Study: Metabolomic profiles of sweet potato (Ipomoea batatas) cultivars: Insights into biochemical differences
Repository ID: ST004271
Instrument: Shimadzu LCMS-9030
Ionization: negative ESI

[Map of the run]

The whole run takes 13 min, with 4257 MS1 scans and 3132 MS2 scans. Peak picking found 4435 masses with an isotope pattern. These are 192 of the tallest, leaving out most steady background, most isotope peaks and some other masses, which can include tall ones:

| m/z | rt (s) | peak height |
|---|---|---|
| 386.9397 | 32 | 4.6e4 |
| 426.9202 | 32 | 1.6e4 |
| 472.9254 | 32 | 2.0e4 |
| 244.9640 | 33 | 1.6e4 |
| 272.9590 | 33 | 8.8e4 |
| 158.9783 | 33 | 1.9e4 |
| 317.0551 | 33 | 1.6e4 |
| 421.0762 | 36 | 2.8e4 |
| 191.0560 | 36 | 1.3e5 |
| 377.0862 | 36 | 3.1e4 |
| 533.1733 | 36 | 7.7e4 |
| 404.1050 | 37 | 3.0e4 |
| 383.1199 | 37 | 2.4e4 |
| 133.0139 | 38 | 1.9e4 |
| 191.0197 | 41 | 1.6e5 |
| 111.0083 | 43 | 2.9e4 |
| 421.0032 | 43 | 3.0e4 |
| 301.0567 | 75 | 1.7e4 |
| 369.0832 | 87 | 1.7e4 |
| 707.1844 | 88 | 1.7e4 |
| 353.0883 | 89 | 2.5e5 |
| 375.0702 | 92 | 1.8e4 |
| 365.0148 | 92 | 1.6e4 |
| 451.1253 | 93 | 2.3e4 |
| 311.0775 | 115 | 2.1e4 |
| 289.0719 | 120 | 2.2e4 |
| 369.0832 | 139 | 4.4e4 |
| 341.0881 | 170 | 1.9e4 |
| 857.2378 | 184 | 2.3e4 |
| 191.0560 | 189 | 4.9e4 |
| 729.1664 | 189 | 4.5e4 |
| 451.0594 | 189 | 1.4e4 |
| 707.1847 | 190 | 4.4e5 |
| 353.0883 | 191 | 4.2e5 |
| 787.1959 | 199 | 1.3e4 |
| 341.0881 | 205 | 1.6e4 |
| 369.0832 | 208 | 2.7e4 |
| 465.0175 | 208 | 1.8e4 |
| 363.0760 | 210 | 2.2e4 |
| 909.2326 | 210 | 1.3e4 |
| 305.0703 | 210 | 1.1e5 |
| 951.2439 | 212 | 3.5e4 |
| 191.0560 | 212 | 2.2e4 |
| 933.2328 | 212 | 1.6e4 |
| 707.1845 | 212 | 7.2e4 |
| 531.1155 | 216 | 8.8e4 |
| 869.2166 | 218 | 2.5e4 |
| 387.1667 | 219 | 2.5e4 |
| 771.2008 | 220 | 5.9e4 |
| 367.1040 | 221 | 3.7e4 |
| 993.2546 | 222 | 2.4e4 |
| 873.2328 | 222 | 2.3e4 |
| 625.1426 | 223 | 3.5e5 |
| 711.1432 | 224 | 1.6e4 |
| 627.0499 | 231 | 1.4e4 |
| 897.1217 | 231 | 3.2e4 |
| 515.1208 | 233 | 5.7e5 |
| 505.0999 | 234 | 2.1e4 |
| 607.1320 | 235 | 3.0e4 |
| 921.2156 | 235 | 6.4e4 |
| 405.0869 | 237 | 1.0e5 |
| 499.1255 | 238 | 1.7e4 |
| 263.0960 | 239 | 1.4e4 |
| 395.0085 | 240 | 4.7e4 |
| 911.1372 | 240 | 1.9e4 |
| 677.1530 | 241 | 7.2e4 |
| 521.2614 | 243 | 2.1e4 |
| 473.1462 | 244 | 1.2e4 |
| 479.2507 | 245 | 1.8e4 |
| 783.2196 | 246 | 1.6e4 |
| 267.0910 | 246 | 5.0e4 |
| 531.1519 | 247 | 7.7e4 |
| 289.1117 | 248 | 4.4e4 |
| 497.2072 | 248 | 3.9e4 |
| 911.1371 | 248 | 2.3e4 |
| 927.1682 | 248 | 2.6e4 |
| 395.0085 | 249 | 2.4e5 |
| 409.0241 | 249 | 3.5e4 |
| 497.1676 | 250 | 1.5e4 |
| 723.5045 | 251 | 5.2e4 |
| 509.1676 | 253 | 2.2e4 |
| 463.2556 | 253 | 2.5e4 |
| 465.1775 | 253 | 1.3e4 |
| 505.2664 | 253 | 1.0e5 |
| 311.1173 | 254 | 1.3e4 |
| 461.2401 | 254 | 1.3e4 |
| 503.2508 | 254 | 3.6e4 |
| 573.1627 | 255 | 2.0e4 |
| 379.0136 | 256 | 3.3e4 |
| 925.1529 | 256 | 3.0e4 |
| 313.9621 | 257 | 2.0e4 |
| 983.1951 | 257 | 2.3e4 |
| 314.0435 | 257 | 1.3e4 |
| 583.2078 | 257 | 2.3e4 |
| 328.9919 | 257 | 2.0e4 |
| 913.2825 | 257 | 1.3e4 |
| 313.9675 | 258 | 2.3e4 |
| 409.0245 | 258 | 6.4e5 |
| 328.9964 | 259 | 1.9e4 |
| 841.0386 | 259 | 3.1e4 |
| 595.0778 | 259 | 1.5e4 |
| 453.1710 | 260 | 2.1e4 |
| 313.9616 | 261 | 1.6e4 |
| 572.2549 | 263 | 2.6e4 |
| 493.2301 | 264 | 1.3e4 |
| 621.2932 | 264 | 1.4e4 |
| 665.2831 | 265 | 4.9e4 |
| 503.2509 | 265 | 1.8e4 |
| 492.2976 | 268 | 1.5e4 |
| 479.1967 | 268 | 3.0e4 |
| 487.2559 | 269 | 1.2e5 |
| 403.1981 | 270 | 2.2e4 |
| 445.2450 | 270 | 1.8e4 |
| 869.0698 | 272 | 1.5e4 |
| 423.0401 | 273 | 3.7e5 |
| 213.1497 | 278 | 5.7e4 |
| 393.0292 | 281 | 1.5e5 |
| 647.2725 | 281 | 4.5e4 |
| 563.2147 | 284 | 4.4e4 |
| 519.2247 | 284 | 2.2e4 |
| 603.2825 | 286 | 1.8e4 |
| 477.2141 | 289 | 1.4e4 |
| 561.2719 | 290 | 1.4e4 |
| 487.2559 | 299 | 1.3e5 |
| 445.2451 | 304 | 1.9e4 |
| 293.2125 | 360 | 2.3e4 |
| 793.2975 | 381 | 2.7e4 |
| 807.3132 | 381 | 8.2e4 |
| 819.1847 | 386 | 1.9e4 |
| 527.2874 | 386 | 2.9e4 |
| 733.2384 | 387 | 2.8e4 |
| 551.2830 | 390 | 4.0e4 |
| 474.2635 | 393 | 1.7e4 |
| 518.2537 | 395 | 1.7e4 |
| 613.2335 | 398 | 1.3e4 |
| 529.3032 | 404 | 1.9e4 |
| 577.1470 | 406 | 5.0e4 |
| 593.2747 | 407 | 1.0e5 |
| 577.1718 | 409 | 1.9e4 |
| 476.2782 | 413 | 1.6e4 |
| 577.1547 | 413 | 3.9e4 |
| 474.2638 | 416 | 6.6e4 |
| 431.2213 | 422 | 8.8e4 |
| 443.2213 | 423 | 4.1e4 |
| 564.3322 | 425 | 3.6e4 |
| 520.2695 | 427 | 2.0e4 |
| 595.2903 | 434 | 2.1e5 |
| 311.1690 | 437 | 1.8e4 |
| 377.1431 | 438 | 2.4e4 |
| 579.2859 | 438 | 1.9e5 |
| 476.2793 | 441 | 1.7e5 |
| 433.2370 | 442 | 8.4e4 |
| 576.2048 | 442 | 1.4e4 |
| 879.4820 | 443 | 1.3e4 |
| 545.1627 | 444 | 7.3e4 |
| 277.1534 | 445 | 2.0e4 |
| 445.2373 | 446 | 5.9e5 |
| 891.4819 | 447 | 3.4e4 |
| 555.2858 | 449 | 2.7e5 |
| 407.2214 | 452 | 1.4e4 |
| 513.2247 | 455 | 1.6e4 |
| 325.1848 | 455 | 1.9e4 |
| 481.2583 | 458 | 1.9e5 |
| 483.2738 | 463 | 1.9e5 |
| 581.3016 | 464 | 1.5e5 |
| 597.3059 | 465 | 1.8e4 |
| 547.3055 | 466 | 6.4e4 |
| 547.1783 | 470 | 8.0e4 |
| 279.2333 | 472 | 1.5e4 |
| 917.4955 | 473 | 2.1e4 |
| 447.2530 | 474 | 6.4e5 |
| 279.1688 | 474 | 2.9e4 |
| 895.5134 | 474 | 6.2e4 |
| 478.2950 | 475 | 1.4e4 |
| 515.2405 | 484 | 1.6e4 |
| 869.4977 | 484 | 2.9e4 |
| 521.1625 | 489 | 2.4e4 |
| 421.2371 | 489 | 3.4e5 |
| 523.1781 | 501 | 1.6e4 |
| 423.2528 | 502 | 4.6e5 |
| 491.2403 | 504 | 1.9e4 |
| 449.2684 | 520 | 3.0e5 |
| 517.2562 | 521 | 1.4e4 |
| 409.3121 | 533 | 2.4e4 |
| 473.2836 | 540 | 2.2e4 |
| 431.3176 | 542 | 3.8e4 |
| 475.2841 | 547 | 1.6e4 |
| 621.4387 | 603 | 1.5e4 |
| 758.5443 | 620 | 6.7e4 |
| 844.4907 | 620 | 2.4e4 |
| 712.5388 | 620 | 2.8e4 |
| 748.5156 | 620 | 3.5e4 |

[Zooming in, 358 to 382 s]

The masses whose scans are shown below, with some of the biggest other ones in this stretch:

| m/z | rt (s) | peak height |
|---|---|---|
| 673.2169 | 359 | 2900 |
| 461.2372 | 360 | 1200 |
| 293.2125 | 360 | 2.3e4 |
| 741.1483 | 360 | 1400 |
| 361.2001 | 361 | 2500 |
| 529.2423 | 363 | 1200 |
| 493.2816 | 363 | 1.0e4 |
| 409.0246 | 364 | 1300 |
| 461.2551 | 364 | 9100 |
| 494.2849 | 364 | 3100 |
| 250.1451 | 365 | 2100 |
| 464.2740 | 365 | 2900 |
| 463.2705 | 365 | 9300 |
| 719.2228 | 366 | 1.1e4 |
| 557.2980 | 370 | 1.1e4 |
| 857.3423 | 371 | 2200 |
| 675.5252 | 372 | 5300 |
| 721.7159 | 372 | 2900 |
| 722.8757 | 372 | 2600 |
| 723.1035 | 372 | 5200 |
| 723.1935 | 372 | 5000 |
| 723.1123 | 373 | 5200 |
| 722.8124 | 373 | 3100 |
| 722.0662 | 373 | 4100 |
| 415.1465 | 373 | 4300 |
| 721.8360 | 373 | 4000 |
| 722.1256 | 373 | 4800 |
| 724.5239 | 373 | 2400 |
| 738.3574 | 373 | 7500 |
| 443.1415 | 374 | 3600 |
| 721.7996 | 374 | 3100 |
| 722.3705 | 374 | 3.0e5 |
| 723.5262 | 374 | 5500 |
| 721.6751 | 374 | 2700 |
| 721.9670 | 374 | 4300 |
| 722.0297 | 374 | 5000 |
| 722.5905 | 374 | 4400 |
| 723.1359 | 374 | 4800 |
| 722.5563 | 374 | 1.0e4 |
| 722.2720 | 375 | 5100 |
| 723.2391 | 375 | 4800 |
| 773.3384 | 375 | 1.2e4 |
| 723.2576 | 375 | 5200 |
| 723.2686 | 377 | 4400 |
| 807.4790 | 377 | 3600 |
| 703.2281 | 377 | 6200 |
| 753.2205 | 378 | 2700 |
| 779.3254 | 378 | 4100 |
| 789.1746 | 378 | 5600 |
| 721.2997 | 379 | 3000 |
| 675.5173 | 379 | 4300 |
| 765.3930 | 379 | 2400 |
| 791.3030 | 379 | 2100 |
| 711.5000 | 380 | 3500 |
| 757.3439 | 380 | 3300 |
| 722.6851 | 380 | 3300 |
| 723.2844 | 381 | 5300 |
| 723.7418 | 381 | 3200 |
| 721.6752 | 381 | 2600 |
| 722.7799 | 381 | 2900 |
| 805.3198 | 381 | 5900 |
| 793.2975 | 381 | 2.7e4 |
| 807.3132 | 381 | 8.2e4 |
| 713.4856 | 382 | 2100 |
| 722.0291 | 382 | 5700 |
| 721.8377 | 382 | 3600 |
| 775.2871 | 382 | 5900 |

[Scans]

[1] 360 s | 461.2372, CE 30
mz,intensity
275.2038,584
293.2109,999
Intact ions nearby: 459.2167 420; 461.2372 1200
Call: Best ion formula, uncertain: C22H37O10-. This scan alone may not settle the call.
Fragment ions:
- 293.2109 = C18H29O3-

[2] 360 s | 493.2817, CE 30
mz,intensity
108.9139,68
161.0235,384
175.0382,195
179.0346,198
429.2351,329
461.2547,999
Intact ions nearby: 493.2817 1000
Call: C27H41O8-; most likely C27H42O8 as [M-H]-. No structure assigned.
Fragment ions:
- 161.0235 = C9H5O3-
- 179.0346 = C9H7O4-
- 461.2547 = C26H37O7- loss of CH4O

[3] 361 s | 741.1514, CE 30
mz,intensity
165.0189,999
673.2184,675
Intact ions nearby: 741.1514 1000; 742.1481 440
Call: [M-H]- of C38H30O16; best candidate, uncertain: O=C(O)c1ccc(C(=O)OCCOC(=O)c2ccc(C(=O)OCCOC(=O)c3ccc(C(=O)OCCOC(=O)c4ccc(C(=O)O)cc4)cc3)cc2)cc1. This scan alone may not settle the call.
Possible structures for C38H30O16 [M-H]- (probability):
- O=C(O)c1ccc(C(=O)OCCOC(=O)c2ccc(C(=O)OCCOC(=O)c3ccc(C(=O)OCCOC(=O)c4ccc(C(=O)O)cc4)cc3)cc2)cc1: 0.51
- none of these: 0.49
Fragment ions:
- 165.0189 = C8H5O4-

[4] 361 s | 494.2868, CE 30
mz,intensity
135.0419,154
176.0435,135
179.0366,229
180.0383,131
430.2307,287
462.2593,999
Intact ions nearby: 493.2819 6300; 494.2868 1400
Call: Best ion formula, uncertain: C27H41O8-. What was isolated is the M+1 isotope of that ion.

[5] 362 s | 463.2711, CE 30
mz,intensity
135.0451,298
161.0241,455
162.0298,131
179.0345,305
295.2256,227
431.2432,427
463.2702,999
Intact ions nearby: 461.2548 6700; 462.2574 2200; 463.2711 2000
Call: Best ion formula, uncertain: C26H39O7-. This scan alone may not settle the call.
Fragment ions:
- 135.0451 = C8H7O2-
- 161.0241 = C9H5O3-
- 179.0345 = C9H7O4-
- 431.2432 = C25H35O6- loss of CH4O
- 463.2702 = C26H39O7- precursor

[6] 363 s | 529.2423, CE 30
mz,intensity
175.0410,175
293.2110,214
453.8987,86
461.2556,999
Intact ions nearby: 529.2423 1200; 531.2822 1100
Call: Best ion formula, uncertain: C27H38NaO9-. This ion alone may not settle the call.
Fragment ions:
- 461.2556 = C26H37O7- loss of CHNaO2

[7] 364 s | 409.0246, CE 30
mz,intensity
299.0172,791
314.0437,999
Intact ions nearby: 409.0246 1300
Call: C17H13O10S-; most likely C17H14O10S as [M-H]-. No structure assigned. Class: Flavonoids.
Fragment ions:
- 314.0437 = C16H10O7-•

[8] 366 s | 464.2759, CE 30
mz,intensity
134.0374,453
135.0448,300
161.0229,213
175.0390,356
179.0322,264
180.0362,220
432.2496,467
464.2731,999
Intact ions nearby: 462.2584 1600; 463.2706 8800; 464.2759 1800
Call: Best ion formula, uncertain: C26H39O7-. What was isolated is the M+1 isotope of that ion.

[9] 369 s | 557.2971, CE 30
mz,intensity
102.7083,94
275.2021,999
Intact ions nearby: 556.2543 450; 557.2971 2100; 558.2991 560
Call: Best ion formula, uncertain: C28H45O11-. This ion alone may not settle the call.
Fragment ions:
- 275.2021 = C18H27O2-

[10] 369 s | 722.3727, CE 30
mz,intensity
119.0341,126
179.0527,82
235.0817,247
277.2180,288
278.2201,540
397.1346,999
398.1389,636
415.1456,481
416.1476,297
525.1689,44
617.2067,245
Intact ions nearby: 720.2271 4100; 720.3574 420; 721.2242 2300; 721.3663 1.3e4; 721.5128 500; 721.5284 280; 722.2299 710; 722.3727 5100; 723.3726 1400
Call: Best ion formula, uncertain: C45H48N5O4-. This scan alone may not settle the call.
Fragment ions:
- 119.0341 = C4H7O4-
- 277.2180 = C18H29O2-
- 278.2201 = C11H28N5O3-
- 397.1346 = C28H17N2O-
- 415.1456 = C28H19N2O2-
- 416.1476 = C23H20N4O4-•

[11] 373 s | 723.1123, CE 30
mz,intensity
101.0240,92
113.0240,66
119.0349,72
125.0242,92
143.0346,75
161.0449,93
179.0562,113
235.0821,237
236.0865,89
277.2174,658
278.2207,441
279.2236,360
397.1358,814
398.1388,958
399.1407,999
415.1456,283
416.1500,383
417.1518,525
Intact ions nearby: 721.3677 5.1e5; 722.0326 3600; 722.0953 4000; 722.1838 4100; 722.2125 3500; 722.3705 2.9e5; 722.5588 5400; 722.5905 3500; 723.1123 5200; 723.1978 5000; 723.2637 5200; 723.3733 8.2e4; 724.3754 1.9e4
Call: Low-mass fragments fit 113.0240 C5H5O3-, 101.0240 C4H5O3-. The spectrum may be mixed.

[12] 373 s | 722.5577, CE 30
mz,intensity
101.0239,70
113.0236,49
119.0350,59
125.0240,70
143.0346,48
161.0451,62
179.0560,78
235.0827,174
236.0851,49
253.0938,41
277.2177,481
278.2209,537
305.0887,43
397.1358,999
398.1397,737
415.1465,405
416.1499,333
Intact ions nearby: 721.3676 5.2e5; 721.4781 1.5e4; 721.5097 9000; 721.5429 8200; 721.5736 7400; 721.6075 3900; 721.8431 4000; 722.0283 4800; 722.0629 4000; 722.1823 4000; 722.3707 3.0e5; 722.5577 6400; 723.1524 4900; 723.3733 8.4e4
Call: Likely multiply charged ion. This ion alone may not settle the call. The spectrum may be mixed.

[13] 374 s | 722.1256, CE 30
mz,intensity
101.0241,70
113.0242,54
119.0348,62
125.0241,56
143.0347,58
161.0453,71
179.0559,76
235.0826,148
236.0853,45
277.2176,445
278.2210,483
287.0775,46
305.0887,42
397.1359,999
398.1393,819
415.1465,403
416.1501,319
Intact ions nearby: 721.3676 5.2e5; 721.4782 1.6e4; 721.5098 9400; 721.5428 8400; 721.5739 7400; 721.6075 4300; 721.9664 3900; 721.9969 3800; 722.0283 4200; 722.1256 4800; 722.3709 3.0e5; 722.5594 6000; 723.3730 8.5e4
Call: Low-mass fragments fit 113.0242 C5H5O3-, 101.0241 C4H5O3-. The spectrum may be mixed.

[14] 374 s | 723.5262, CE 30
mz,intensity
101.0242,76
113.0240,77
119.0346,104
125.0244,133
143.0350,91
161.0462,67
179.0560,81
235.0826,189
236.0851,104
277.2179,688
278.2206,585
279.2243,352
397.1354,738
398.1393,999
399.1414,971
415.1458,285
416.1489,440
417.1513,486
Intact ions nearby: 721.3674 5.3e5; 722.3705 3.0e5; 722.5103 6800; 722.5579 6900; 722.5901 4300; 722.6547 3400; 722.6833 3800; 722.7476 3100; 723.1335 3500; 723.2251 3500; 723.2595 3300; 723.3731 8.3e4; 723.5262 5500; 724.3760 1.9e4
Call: Low-mass fragments fit 125.0244 C6H5O3-, 113.0240 C5H5O3-, 101.0242 C4H5O3-. The spectrum may be mixed.

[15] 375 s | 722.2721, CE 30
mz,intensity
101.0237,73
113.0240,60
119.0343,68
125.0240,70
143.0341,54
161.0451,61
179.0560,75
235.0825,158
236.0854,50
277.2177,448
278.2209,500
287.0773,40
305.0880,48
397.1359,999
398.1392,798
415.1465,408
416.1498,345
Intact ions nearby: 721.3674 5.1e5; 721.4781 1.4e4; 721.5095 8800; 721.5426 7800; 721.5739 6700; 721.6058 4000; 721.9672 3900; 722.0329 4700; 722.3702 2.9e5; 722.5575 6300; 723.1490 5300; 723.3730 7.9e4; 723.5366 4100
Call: Low-mass fragments fit 113.0240 C5H5O3-, 101.0237 C4H5O3-. The spectrum may be mixed.

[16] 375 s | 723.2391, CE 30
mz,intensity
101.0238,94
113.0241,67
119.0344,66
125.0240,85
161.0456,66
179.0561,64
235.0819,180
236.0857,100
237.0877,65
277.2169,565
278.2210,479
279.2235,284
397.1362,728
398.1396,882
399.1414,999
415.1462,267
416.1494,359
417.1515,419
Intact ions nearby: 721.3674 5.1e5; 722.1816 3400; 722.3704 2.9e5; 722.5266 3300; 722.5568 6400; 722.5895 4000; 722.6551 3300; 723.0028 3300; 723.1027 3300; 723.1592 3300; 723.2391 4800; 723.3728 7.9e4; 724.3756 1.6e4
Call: Low-mass fragments fit 113.0241 C5H5O3-, 101.0238 C4H5O3-. The spectrum may be mixed.

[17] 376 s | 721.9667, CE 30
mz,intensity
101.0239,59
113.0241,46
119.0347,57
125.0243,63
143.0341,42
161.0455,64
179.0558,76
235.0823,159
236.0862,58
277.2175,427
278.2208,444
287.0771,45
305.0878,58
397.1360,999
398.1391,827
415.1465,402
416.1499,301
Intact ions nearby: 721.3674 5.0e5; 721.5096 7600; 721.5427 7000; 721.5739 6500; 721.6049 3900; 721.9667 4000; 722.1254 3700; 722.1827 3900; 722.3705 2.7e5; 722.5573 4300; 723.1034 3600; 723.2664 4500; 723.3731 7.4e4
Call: Low-mass fragments fit 125.0243 C6H5O3-, 101.0239 C4H5O3-. The spectrum may be mixed.

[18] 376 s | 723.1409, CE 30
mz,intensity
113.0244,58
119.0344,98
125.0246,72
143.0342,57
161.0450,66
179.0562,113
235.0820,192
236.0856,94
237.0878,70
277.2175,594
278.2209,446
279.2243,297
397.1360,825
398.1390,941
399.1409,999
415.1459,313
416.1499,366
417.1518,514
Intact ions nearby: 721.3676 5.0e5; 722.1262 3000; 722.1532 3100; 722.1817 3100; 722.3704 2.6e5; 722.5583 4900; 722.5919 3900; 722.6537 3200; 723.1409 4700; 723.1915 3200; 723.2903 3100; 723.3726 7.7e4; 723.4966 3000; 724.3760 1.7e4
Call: Low-mass fragments fit 125.0246 C6H5O3-, 113.0244 C5H5O3-. The spectrum may be mixed.

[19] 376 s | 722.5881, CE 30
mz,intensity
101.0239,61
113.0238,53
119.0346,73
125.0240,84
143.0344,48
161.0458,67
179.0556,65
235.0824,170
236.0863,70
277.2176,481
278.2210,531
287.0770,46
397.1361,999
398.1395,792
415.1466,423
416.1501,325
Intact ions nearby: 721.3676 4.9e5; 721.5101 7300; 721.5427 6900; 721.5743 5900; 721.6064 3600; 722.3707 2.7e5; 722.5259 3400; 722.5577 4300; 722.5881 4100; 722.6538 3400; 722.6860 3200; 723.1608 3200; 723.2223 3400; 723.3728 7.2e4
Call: Low-mass fragments fit 113.0238 C5H5O3-, 101.0239 C4H5O3-. The spectrum may be mixed.

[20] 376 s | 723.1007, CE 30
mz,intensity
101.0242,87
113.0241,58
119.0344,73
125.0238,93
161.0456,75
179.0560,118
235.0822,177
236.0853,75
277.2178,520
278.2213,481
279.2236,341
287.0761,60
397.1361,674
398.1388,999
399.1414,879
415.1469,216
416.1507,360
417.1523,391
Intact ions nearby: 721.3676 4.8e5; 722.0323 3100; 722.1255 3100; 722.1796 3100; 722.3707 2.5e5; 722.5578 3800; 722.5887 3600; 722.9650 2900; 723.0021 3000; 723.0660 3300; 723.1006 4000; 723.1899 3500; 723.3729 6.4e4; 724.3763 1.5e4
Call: Likely multiply charged ion. This ion alone may not settle the call. The spectrum may be mixed.

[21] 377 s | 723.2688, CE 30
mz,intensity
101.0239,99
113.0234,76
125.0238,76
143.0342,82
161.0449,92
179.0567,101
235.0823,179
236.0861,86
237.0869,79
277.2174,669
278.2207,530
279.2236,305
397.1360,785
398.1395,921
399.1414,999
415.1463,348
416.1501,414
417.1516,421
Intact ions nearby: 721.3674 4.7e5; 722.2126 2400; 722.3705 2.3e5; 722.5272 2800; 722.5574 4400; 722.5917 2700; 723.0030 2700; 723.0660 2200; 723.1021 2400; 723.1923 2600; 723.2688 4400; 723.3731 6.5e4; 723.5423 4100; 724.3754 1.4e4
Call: Low-mass fragments fit 113.0234 C5H5O3-, 101.0239 C4H5O3-. The spectrum may be mixed.

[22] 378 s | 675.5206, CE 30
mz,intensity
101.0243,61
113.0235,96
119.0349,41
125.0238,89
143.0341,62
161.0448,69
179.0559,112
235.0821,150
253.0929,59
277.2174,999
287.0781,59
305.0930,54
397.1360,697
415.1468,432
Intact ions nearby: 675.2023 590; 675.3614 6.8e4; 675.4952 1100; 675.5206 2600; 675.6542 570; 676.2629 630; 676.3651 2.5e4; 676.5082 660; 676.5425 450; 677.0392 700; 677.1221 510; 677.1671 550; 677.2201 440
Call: Low-mass fragments fit 113.0235 C5H5O3-, 101.0243 C4H5O3-. The spectrum may be mixed.

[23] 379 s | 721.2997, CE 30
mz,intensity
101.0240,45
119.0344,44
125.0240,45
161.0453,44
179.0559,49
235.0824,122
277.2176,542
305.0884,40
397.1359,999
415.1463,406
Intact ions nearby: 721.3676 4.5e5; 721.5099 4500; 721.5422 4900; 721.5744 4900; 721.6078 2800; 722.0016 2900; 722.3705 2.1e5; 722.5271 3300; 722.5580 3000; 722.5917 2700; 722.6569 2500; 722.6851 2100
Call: Ranked ion formulas (unconfirmed): C36H50O13P-, score 0.57. If right, neutral C36H51O13P, [M-H]-. If C36H50O13P-: peaks explained: 305.0884 C12H17O9-, 277.2176 C18H29O2-, 235.0824 C9H15O7-, 179.0559 C6H11O6-, 161.0453 C6H9O5-, 125.0240 C6H5O3-, 119.0344 C4H7O4-, 101.0240 C4H5O3-. The spectrum may be mixed.

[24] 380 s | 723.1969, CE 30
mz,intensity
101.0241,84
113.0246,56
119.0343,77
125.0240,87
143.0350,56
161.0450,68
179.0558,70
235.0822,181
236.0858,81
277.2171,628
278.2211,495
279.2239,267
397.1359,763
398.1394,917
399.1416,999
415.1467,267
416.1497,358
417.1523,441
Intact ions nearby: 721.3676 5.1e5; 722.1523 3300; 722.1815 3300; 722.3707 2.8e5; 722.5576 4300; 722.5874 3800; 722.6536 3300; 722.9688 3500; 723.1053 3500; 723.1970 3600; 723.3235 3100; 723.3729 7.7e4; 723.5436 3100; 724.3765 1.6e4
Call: Low-mass fragments fit 113.0246 C5H5O3-, 101.0241 C4H5O3-. The spectrum may be mixed.

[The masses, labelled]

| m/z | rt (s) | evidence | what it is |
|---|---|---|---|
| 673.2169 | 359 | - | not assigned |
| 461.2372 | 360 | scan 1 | tentatively C22H37O10- |
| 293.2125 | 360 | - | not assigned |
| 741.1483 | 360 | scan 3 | tentatively O=C(O)c1ccc(C(=O)OCCOC(=O)c2ccc(C(=O)OCCOC(=O)c3ccc(C(=O)OCCOC(=O)c4ccc(C(=O)O)cc4)cc3)cc2)cc1, C38H30O16 [M-H]-, usually a lab contaminant |
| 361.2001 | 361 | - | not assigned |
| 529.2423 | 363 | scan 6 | tentatively C27H38NaO9- |
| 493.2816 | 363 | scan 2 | probably C27H42O8 [M-H]- |
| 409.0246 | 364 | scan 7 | probably C17H14O10S [M-H]- |
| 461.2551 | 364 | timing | probably an in-source fragment of the molecule that gives 493.2816 (C27H42O8) |
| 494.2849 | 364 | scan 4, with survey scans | probably an isotope peak of 493.2816 |
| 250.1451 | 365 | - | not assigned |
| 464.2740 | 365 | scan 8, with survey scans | probably an isotope peak of 463.2705 |
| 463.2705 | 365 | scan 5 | tentatively C26H39O7- |
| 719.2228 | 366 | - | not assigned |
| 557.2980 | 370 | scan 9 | tentatively C28H45O11- |
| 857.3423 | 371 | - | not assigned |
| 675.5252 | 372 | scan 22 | not assigned |
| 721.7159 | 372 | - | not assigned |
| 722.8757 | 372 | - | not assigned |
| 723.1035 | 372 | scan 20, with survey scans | probably an isotope peak of 722.7799 |
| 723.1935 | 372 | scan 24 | not assigned |
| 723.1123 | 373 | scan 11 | not assigned |
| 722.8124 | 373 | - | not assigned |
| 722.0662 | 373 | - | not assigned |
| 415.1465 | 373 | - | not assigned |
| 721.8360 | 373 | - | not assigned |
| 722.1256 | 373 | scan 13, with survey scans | probably an isotope peak of 721.7996 |
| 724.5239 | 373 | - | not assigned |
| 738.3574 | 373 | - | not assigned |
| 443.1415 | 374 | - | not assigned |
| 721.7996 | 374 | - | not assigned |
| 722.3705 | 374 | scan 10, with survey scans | probably an isotope peak of 721.3675, and not the ion that its scan alone suggests |
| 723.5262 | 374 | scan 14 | not assigned |
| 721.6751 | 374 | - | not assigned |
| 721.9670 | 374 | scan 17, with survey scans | probably an isotope peak of 721.6440 |
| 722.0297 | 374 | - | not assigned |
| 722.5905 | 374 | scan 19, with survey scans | probably an isotope peak of 722.0930 |
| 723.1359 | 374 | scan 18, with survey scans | probably an isotope peak of 722.6228 |
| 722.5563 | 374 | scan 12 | probably a multiply charged ion |
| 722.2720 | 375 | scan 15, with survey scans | probably an isotope peak of 721.6067 |
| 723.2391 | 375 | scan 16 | not assigned |
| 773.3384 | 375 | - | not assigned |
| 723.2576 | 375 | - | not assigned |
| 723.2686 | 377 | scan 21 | not assigned |
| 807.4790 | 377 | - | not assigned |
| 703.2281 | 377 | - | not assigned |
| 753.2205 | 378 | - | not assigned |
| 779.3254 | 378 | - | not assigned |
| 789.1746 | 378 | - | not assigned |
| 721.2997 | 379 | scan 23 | not assigned |
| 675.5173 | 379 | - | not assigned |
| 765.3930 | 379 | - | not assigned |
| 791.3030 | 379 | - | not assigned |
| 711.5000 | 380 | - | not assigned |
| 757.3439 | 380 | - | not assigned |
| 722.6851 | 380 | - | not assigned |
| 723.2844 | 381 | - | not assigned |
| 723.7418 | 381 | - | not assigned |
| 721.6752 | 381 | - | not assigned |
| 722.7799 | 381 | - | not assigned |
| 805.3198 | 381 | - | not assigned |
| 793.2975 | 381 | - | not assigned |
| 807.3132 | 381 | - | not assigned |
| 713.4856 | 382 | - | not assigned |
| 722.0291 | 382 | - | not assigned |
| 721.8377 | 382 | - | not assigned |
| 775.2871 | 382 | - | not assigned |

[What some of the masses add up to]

- At 363 s, 2 masses probably come from one molecule, C27H42O8: 493.2816 [M-H]- and 461.2551 fragment.